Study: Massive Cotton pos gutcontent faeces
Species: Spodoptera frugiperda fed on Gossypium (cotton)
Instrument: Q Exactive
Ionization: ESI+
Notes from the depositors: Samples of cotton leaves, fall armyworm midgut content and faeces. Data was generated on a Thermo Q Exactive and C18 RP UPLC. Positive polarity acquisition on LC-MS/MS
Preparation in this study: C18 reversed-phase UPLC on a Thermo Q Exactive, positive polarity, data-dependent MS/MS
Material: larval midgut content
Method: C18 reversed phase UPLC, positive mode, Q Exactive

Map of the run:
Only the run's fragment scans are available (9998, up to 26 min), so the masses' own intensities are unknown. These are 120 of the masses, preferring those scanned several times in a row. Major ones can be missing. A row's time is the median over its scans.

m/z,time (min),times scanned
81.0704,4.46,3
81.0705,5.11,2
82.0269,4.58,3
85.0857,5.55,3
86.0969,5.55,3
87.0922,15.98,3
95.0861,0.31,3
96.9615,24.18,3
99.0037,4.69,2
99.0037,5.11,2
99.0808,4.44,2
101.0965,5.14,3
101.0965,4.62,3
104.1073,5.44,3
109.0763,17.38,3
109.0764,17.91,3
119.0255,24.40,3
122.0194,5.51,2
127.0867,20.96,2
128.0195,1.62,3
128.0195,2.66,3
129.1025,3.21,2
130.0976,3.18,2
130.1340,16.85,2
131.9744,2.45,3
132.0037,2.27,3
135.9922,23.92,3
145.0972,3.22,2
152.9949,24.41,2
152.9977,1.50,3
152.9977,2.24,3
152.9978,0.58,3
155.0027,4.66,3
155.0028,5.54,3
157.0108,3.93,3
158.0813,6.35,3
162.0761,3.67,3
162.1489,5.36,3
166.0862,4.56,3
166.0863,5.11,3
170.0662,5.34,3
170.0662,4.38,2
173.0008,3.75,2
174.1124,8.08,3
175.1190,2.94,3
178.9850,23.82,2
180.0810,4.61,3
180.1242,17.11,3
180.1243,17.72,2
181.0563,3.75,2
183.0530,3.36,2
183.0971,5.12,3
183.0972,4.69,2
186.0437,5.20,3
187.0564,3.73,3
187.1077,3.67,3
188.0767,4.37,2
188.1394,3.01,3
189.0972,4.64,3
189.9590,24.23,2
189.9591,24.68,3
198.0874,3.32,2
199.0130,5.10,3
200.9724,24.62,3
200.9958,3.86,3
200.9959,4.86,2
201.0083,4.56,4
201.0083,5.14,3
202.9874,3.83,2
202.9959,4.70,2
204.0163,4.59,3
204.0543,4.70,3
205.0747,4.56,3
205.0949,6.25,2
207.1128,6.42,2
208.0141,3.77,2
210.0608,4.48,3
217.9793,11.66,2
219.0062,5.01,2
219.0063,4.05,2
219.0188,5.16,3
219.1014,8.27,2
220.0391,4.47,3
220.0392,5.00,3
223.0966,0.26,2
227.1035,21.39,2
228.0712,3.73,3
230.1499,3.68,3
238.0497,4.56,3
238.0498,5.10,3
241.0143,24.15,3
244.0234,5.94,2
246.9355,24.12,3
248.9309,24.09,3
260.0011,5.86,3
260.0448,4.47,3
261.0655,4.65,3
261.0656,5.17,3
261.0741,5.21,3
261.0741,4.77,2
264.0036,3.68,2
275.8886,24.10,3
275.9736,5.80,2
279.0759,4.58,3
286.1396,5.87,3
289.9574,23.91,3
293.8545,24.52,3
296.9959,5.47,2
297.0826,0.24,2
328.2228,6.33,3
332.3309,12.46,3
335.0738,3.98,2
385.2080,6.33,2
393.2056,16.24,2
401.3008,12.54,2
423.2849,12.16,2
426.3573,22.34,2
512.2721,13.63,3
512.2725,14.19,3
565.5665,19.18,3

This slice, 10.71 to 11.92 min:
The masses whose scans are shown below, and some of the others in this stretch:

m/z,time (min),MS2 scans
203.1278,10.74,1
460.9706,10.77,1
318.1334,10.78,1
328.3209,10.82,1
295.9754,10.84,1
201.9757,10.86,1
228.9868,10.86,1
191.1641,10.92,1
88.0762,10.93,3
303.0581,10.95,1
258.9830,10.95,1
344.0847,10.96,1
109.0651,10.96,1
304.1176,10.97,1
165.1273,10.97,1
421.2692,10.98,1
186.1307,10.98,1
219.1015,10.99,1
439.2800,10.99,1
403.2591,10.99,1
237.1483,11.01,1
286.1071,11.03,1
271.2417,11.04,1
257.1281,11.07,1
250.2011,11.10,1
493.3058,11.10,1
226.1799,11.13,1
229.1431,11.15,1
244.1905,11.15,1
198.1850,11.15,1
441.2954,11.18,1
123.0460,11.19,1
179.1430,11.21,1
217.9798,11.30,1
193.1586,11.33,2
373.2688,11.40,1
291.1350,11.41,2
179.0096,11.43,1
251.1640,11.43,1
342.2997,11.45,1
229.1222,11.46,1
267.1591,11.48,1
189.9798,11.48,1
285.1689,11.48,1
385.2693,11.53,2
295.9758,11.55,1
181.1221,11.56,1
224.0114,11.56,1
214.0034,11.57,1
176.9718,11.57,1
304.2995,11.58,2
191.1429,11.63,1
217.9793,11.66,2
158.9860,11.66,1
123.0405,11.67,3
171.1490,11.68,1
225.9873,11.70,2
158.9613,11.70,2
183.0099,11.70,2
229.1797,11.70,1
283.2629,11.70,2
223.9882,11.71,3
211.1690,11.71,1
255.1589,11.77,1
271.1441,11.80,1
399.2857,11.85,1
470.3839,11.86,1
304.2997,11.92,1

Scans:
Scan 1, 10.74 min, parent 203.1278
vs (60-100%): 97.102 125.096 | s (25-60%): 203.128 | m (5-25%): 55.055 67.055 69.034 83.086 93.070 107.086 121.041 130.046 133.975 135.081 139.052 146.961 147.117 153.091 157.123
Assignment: [M+H]+ of C10H18O4; best candidate, uncertain: COC(=O)CCCCCCCC(=O)O. (p = 0.62).
Ranked candidates for C10H18O4 [M+H]+:
COC(=O)CCCCCCCC(=O)O: 62%
Sebacic acid, O=C(O)CCCCCCCCC(=O)O: 9%
other: 29%
Peaks:
203.128: precursor
157.123: C9H17O2+ (loss of CH2O2)
153.091: C9H13O2+
135.081: C9H11O+
125.096: C8H13O+ (loss of C2H6O3)
107.086: C8H11+
97.102: C7H13+
93.070: C7H9+
83.086: C6H11+
69.034: C4H5O+
67.055: C5H7+
55.055: C4H7+

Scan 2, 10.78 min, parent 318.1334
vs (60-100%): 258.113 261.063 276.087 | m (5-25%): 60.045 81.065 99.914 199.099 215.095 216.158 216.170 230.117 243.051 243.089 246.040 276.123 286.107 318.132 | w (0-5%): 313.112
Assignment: Best ion formula, uncertain: C17H20NO5+. (p = 0.89).
Peaks:
318.132: precursor
286.107: C16H16NO4+ (loss of CH4O)
276.123: C15H18NO4+ (loss of C2H2O)
276.087: C14H14NO5+ (loss of C3H6)
261.063: C13H11NO5+•
258.113: C15H16NO3+ (loss of C2H4O2)
246.040: C12H8NO5+ (loss of C5H12)
243.089: C14H13NO3+•
230.117: C14H16NO2+ (loss of C3H4O3)
199.099: C13H13NO+•
60.045: C2H6NO+

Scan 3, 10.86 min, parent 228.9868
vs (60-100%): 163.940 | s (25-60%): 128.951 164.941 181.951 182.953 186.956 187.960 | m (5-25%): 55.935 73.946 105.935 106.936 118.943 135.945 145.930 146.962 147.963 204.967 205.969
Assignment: Reads as inorganic or metal-containing ion. (p = 0.80)

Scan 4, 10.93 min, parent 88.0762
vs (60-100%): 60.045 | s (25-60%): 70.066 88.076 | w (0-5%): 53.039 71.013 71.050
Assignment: C4H10NO+; most likely C4H9NO as [M+H]+. No structure assigned. (p = 0.90).
Ranked candidates for C4H9NO [M+H]+:
N-ethylacetamide, CCNC(C)=O: 43%
3-methylazetidin-2-ol, CC1CNC1O: 6%
1-methylazetidin-2-ol, CN1CCC1O: 6%
2-methylazetidin-2-ol, CC1(O)CCN1: 4%
other: 41%
Peaks:
88.076: precursor
71.050: C4H7O+ (loss of NH3)
70.066: C4H8N+ (loss of H2O)
60.045: C2H6NO+ (loss of C2H4)

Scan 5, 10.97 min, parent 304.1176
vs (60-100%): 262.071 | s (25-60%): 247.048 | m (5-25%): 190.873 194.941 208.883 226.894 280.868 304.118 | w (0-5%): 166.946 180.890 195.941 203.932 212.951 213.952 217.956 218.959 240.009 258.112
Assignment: Best ion formula, uncertain: C16H18NO5+. (p = 0.66).
Ranked candidates for C16H17NO5 [M+H]+:
4,9-dimethoxy-5-(propan-2-ylamino)furo[3,2-g]chromen-7-one, COc1c2occc2c(OC)c2c(NC(C)C)cc(=O)oc12: 13%
COc1c2ccoc2nc2c(OC)c(OC(C)C)c(O)cc12 (in silico): 9%
other: 78%
Peaks:
304.118: precursor
262.071: C13H12NO5+ (loss of C3H6)
247.048: C12H9NO5+•

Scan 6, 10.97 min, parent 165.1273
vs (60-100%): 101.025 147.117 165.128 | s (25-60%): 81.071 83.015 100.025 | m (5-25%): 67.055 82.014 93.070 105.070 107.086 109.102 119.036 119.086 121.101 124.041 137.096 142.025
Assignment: The ion is C11H17O+. May be an in-source fragment.

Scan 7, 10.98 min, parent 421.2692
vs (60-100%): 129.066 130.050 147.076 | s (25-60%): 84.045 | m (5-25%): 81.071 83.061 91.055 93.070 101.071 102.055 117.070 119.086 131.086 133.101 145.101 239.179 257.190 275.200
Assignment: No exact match. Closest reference: FA 18:3 amide of glutamine ([M+H]+ 407.2904), shifted by +13.9793 (+O -H2). 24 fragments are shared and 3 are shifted. Likely C23H36N2O5, observed as [M+H]+. Probably CH2 oxidized to a carbonyl; the site is not known. The scaffold is a hypothesis.
Peaks:
275.200: C18H27O2+
257.190: C18H25O+
147.076: C5H11N2O3+
145.101: C11H13+
133.101: C10H13+
131.086: C10H11+
130.050: C5H8NO3+
129.066: C5H9N2O2+
119.086: C9H11+
117.070: C9H9+
102.055: C4H8NO2+
101.071: C4H9N2O+
93.070: C7H9+
91.055: C7H7+
84.045: C4H6NO+
83.061: C4H7N2+
81.071: C6H9+

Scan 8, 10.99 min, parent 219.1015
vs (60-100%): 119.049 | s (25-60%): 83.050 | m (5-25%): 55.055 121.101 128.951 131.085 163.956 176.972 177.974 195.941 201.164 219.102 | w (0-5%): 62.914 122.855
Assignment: The ion is C13H15O3+. (p = 0.94).
Peaks:
219.102: precursor
131.085: C10H11+ (loss of C3H4O3)
121.101: C9H13+ (loss of C4H2O3)
119.049: C8H7O+
83.050: C5H7O+
55.055: C4H7+

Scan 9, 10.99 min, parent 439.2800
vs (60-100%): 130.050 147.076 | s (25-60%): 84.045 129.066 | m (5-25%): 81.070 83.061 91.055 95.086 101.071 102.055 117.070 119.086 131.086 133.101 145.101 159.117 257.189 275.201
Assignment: The ion is C23H39N2O6+. (p = 0.96).
Peaks:
275.201: C18H27O2+
159.117: C12H15+
147.076: C5H11N2O3+
145.101: C11H13+
133.101: C10H13+
131.086: C10H11+
130.050: C5H8NO3+
129.066: C5H9N2O2+
119.086: C9H11+
117.070: C9H9+
102.055: C4H8NO2+
101.071: C4H9N2O+
95.086: C7H11+
91.055: C7H7+
84.045: C4H6NO+
83.061: C4H7N2+
81.070: C6H9+

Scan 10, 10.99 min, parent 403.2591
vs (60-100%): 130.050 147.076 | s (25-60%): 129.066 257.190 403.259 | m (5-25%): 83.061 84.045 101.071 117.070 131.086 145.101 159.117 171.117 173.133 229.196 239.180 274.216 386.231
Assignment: Appears at about the same time as scan 7, and the two masses fit one molecule, C23H36N2O5, as [M+H]+ there and [M+H-H2O]+ here. So this ion is probably C23H35N2O4+.
Peaks:
403.259: precursor
274.216: C18H28NO+
257.190: C18H25O+
239.180: C18H23+
173.133: C13H17+
171.117: C13H15+
159.117: C12H15+
147.076: C5H11N2O3+
145.101: C11H13+
131.086: C10H11+
130.050: C5H8NO3+
129.066: C5H9N2O2+
101.071: C4H9N2O+
84.045: C4H6NO+
83.061: C4H7N2+

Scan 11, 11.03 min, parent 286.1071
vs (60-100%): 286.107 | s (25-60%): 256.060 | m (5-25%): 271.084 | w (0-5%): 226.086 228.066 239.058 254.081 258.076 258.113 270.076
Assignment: C16H16NO4+; most likely C16H15NO4 as [M+H]+. No structure assigned. (p = 0.76).
Ranked candidates for C16H15NO4 [M+H]+:
COc1cc2oc(=O)c3c(c2c2nc(C)oc12)CCCC3: 10%
other: 90%
Peaks:
286.107: precursor
271.084: C15H13NO4+•
258.113: C15H16NO3+ (loss of CO)
258.076: C14H12NO4+ (loss of C2H4)
256.060: C14H10NO4+ (loss of C2H6)

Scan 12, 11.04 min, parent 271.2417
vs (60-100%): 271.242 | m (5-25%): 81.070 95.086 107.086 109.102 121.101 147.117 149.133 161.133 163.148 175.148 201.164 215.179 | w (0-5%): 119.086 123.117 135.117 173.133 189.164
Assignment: The ion is C20H31+. (p = 1.00).
Peaks:
271.242: precursor
215.179: C16H23+ (loss of C4H8)
201.164: C15H21+ (loss of C5H10)
189.164: C14H21+ (loss of C6H10)
175.148: C13H19+ (loss of C7H12)
173.133: C13H17+ (loss of C7H14)
163.148: C12H19+
161.133: C12H17+
149.133: C11H17+
147.117: C11H15+
135.117: C10H15+
123.117: C9H15+
121.101: C9H13+
119.086: C9H11+
109.102: C8H13+
107.086: C8H11+
95.086: C7H11+
81.070: C6H9+

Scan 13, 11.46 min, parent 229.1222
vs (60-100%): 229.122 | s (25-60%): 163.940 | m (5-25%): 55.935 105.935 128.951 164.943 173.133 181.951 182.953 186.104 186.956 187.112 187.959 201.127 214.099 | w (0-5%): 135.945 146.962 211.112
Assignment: The ion is C15H17O2+.

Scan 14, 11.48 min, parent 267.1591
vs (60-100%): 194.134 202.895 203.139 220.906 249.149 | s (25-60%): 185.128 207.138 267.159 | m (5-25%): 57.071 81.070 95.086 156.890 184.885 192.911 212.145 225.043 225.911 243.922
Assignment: C15H23O4+; most likely C15H22O4 as [M+H]+. No structure assigned. Much of the strong signal is not assigned to this ion.

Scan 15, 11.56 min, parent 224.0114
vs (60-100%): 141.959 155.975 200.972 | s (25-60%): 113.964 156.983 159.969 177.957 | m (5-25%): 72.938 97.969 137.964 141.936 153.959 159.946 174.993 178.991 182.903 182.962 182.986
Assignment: Reads as inorganic or metal-containing ion. (p = 0.80)

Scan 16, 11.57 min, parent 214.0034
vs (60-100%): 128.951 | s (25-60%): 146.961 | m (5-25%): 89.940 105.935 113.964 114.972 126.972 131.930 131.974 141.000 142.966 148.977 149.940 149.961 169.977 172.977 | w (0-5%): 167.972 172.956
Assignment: Reads as inorganic or metal-containing ion. (p = 0.80)

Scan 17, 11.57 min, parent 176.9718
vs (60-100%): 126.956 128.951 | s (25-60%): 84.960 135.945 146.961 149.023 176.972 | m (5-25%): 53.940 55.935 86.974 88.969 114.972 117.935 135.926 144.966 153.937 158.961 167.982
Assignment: Reads as inorganic or metal-containing ion. (p = 0.65)

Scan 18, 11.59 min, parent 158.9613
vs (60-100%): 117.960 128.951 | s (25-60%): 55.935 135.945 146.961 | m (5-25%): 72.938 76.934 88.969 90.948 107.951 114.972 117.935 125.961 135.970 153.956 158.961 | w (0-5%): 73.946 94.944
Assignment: Reads as salt cluster ion. (p = 0.80)

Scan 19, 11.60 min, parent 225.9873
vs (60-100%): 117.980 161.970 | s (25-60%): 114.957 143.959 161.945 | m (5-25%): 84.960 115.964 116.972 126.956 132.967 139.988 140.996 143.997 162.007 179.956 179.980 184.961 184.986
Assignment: Reads as inorganic or metal-containing ion. (p = 0.80)

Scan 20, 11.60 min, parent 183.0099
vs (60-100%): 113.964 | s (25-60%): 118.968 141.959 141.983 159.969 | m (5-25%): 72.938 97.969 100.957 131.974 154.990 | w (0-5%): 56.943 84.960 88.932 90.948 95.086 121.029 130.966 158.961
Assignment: Reads as inorganic or metal-containing ion. (p = 0.80)

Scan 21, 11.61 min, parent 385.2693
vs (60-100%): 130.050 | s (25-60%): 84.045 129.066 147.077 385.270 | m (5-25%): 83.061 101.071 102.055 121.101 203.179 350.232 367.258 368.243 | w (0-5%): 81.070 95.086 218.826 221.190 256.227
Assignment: C20H37N2O5+; most likely C20H36N2O5 as [M+H]+. No structure assigned. (p = 0.83).
Ranked candidates for C20H36N2O5 [M+H]+:
CCCCC(=O)CCCCCCCCCC(=O)NC(CCC(N)=O)C(=O)O (in silico): 7%
other: 93%
Peaks:
385.270: precursor
368.243: C20H34NO5+ (loss of NH3)
350.232: C20H32NO4+ (loss of H2O + NH3)
221.190: C15H25O+
203.179: C15H23+
147.077: C5H11N2O3+
130.050: C5H8NO3+
129.066: C5H9N2O2+
121.101: C9H13+
102.055: C4H8NO2+
101.071: C4H9N2O+
84.045: C4H6NO+
83.061: C4H7N2+
81.070: C6H9+

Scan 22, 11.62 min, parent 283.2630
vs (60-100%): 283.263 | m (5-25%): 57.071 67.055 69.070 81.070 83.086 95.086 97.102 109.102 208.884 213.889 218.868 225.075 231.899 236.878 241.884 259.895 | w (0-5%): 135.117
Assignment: C18H35O2+; most likely C18H34O2 as [M+H]+. No structure assigned. (p = 0.72).
Peaks:
283.263: precursor
135.117: C10H15+
109.102: C8H13+
97.102: C7H13+
95.086: C7H11+
83.086: C6H11+
81.070: C6H9+
69.070: C5H9+
67.055: C5H7+
57.071: C4H9+

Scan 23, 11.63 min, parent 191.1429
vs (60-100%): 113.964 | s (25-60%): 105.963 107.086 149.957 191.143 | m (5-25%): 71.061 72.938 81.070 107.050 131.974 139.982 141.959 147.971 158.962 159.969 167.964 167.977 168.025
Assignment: Best ion formula, uncertain: C13H19O+. Another ion of the same compound would help confirm this.

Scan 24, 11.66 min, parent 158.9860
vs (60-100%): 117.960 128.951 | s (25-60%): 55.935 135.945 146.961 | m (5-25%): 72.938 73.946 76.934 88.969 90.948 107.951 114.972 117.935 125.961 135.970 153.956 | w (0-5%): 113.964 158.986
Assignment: Reads as inorganic or metal-containing ion. (p = 0.80)

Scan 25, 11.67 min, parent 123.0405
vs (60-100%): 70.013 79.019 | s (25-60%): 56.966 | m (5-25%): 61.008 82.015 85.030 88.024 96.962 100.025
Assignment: Reads as magnesium adduct ion (MgC4H7N2O+). (p = 0.75)

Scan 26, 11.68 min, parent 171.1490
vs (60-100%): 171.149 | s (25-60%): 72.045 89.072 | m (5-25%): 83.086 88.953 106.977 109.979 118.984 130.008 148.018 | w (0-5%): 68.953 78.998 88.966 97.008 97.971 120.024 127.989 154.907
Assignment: [M+H]+ of C9H18N2O; best candidate, uncertain: 3-Cyclohexyl-1,1-dimethylurea, CN(C)C(=O)NC1CCCCC1. (p = 0.54).
Ranked candidates for C9H18N2O [M+H]+:
3-Cyclohexyl-1,1-dimethylurea, CN(C)C(=O)NC1CCCCC1: 54%
other: 46%
Peaks:
171.149: precursor
89.072: C3H9N2O+ (loss of C6H10)
83.086: C6H11+ (loss of C3H8N2O)
72.045: C3H6NO+ (loss of C6H13N)

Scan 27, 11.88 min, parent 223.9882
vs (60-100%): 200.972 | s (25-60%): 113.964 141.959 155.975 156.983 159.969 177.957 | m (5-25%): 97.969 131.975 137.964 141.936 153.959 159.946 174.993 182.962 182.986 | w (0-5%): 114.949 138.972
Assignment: Reads as inorganic or metal-containing ion. (p = 0.80)

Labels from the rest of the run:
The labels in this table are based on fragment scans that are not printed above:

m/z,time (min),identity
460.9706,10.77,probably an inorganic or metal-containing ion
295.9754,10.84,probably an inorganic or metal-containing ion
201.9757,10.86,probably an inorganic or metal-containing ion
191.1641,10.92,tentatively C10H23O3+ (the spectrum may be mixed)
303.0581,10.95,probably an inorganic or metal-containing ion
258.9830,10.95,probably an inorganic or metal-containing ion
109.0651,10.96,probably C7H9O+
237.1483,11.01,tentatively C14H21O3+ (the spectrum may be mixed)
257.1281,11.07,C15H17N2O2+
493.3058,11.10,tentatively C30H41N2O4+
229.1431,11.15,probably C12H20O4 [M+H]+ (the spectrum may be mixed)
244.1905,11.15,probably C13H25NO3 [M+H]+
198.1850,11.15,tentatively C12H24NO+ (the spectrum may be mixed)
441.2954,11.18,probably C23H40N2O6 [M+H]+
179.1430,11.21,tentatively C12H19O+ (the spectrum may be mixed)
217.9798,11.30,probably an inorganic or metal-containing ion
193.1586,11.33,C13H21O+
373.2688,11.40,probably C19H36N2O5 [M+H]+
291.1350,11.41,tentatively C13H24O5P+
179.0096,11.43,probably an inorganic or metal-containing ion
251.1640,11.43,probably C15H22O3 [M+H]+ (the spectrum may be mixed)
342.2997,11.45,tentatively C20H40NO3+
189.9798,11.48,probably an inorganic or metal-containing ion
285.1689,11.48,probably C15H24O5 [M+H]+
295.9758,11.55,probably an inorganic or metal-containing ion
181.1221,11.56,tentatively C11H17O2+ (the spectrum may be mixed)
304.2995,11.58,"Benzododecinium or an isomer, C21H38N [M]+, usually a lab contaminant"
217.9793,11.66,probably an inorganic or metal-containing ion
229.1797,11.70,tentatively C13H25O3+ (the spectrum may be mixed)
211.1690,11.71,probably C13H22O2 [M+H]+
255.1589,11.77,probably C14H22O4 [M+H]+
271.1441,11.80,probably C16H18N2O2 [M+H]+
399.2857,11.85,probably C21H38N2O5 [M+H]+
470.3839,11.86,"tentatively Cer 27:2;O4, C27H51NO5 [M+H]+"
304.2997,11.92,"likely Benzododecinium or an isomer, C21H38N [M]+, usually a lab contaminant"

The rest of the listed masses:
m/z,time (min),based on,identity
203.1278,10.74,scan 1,"tentatively COC(=O)CCCCCCCC(=O)O, C10H18O4 [M+H]+"
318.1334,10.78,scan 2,tentatively C17H20NO5+
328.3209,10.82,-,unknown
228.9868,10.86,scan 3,probably an inorganic or metal-containing ion
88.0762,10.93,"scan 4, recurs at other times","probably C4H9NO [M+H]+ (perhaps background, or a peak's tail)"
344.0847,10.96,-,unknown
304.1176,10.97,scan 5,tentatively C16H18NO5+
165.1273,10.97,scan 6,probably C11H17O+
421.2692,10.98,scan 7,probably C23H36N2O5 [M+H]+
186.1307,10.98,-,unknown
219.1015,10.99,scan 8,C13H15O3+
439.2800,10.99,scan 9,C23H39N2O6+
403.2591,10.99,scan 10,C23H35N2O4+
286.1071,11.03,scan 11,probably C16H15NO4 [M+H]+
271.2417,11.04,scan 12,C20H31+
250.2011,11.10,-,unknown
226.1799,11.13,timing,probably [M+H-H2O]+ of the molecule that gives 244.1905 (C13H25NO3)
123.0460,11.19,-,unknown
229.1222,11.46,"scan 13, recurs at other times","probably C15H17O2+ (perhaps background, or a peak's tail)"
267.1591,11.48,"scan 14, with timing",probably [M+H-H2O]+ of the molecule that gives 285.1689 (C15H24O5)
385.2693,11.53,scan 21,probably C20H36N2O5 [M+H]+
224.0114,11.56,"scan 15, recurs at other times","probably an inorganic or metal-containing ion (perhaps background, or a peak's tail)"
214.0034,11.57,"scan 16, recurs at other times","probably an inorganic or metal-containing ion (perhaps background, or a peak's tail)"
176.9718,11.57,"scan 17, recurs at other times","probably an inorganic or metal-containing ion (perhaps background, or a peak's tail)"
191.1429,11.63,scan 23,tentatively C13H19O+
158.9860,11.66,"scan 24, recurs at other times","probably an inorganic or metal-containing ion (perhaps background, or a peak's tail)"
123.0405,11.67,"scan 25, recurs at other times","probably a magnesium adduct ion (perhaps background, or a peak's tail)"
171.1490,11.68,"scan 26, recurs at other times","tentatively 3-Cyclohexyl-1,1-dimethylurea, C9H18N2O [M+H]+ (perhaps background, or a peak's tail)"
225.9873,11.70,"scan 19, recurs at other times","probably an inorganic or metal-containing ion (perhaps background, or a peak's tail)"
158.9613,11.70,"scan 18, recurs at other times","probably a salt cluster ion (perhaps background, or a peak's tail)"
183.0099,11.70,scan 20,probably an inorganic or metal-containing ion
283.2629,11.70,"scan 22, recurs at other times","probably C18H34O2 [M+H]+ (perhaps background, or a peak's tail)"
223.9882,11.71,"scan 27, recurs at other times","probably an inorganic or metal-containing ion (perhaps background, or a peak's tail)"

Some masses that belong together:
- At 11.15 min, 2 masses probably come from one molecule, C13H25NO3: 244.1905 [M+H]+ and 226.1799 [M+H-H2O]+.
- At 11.48 min, 2 masses probably come from one molecule, C15H24O5: 285.1689 [M+H]+ and 267.1591 [M+H-H2O]+.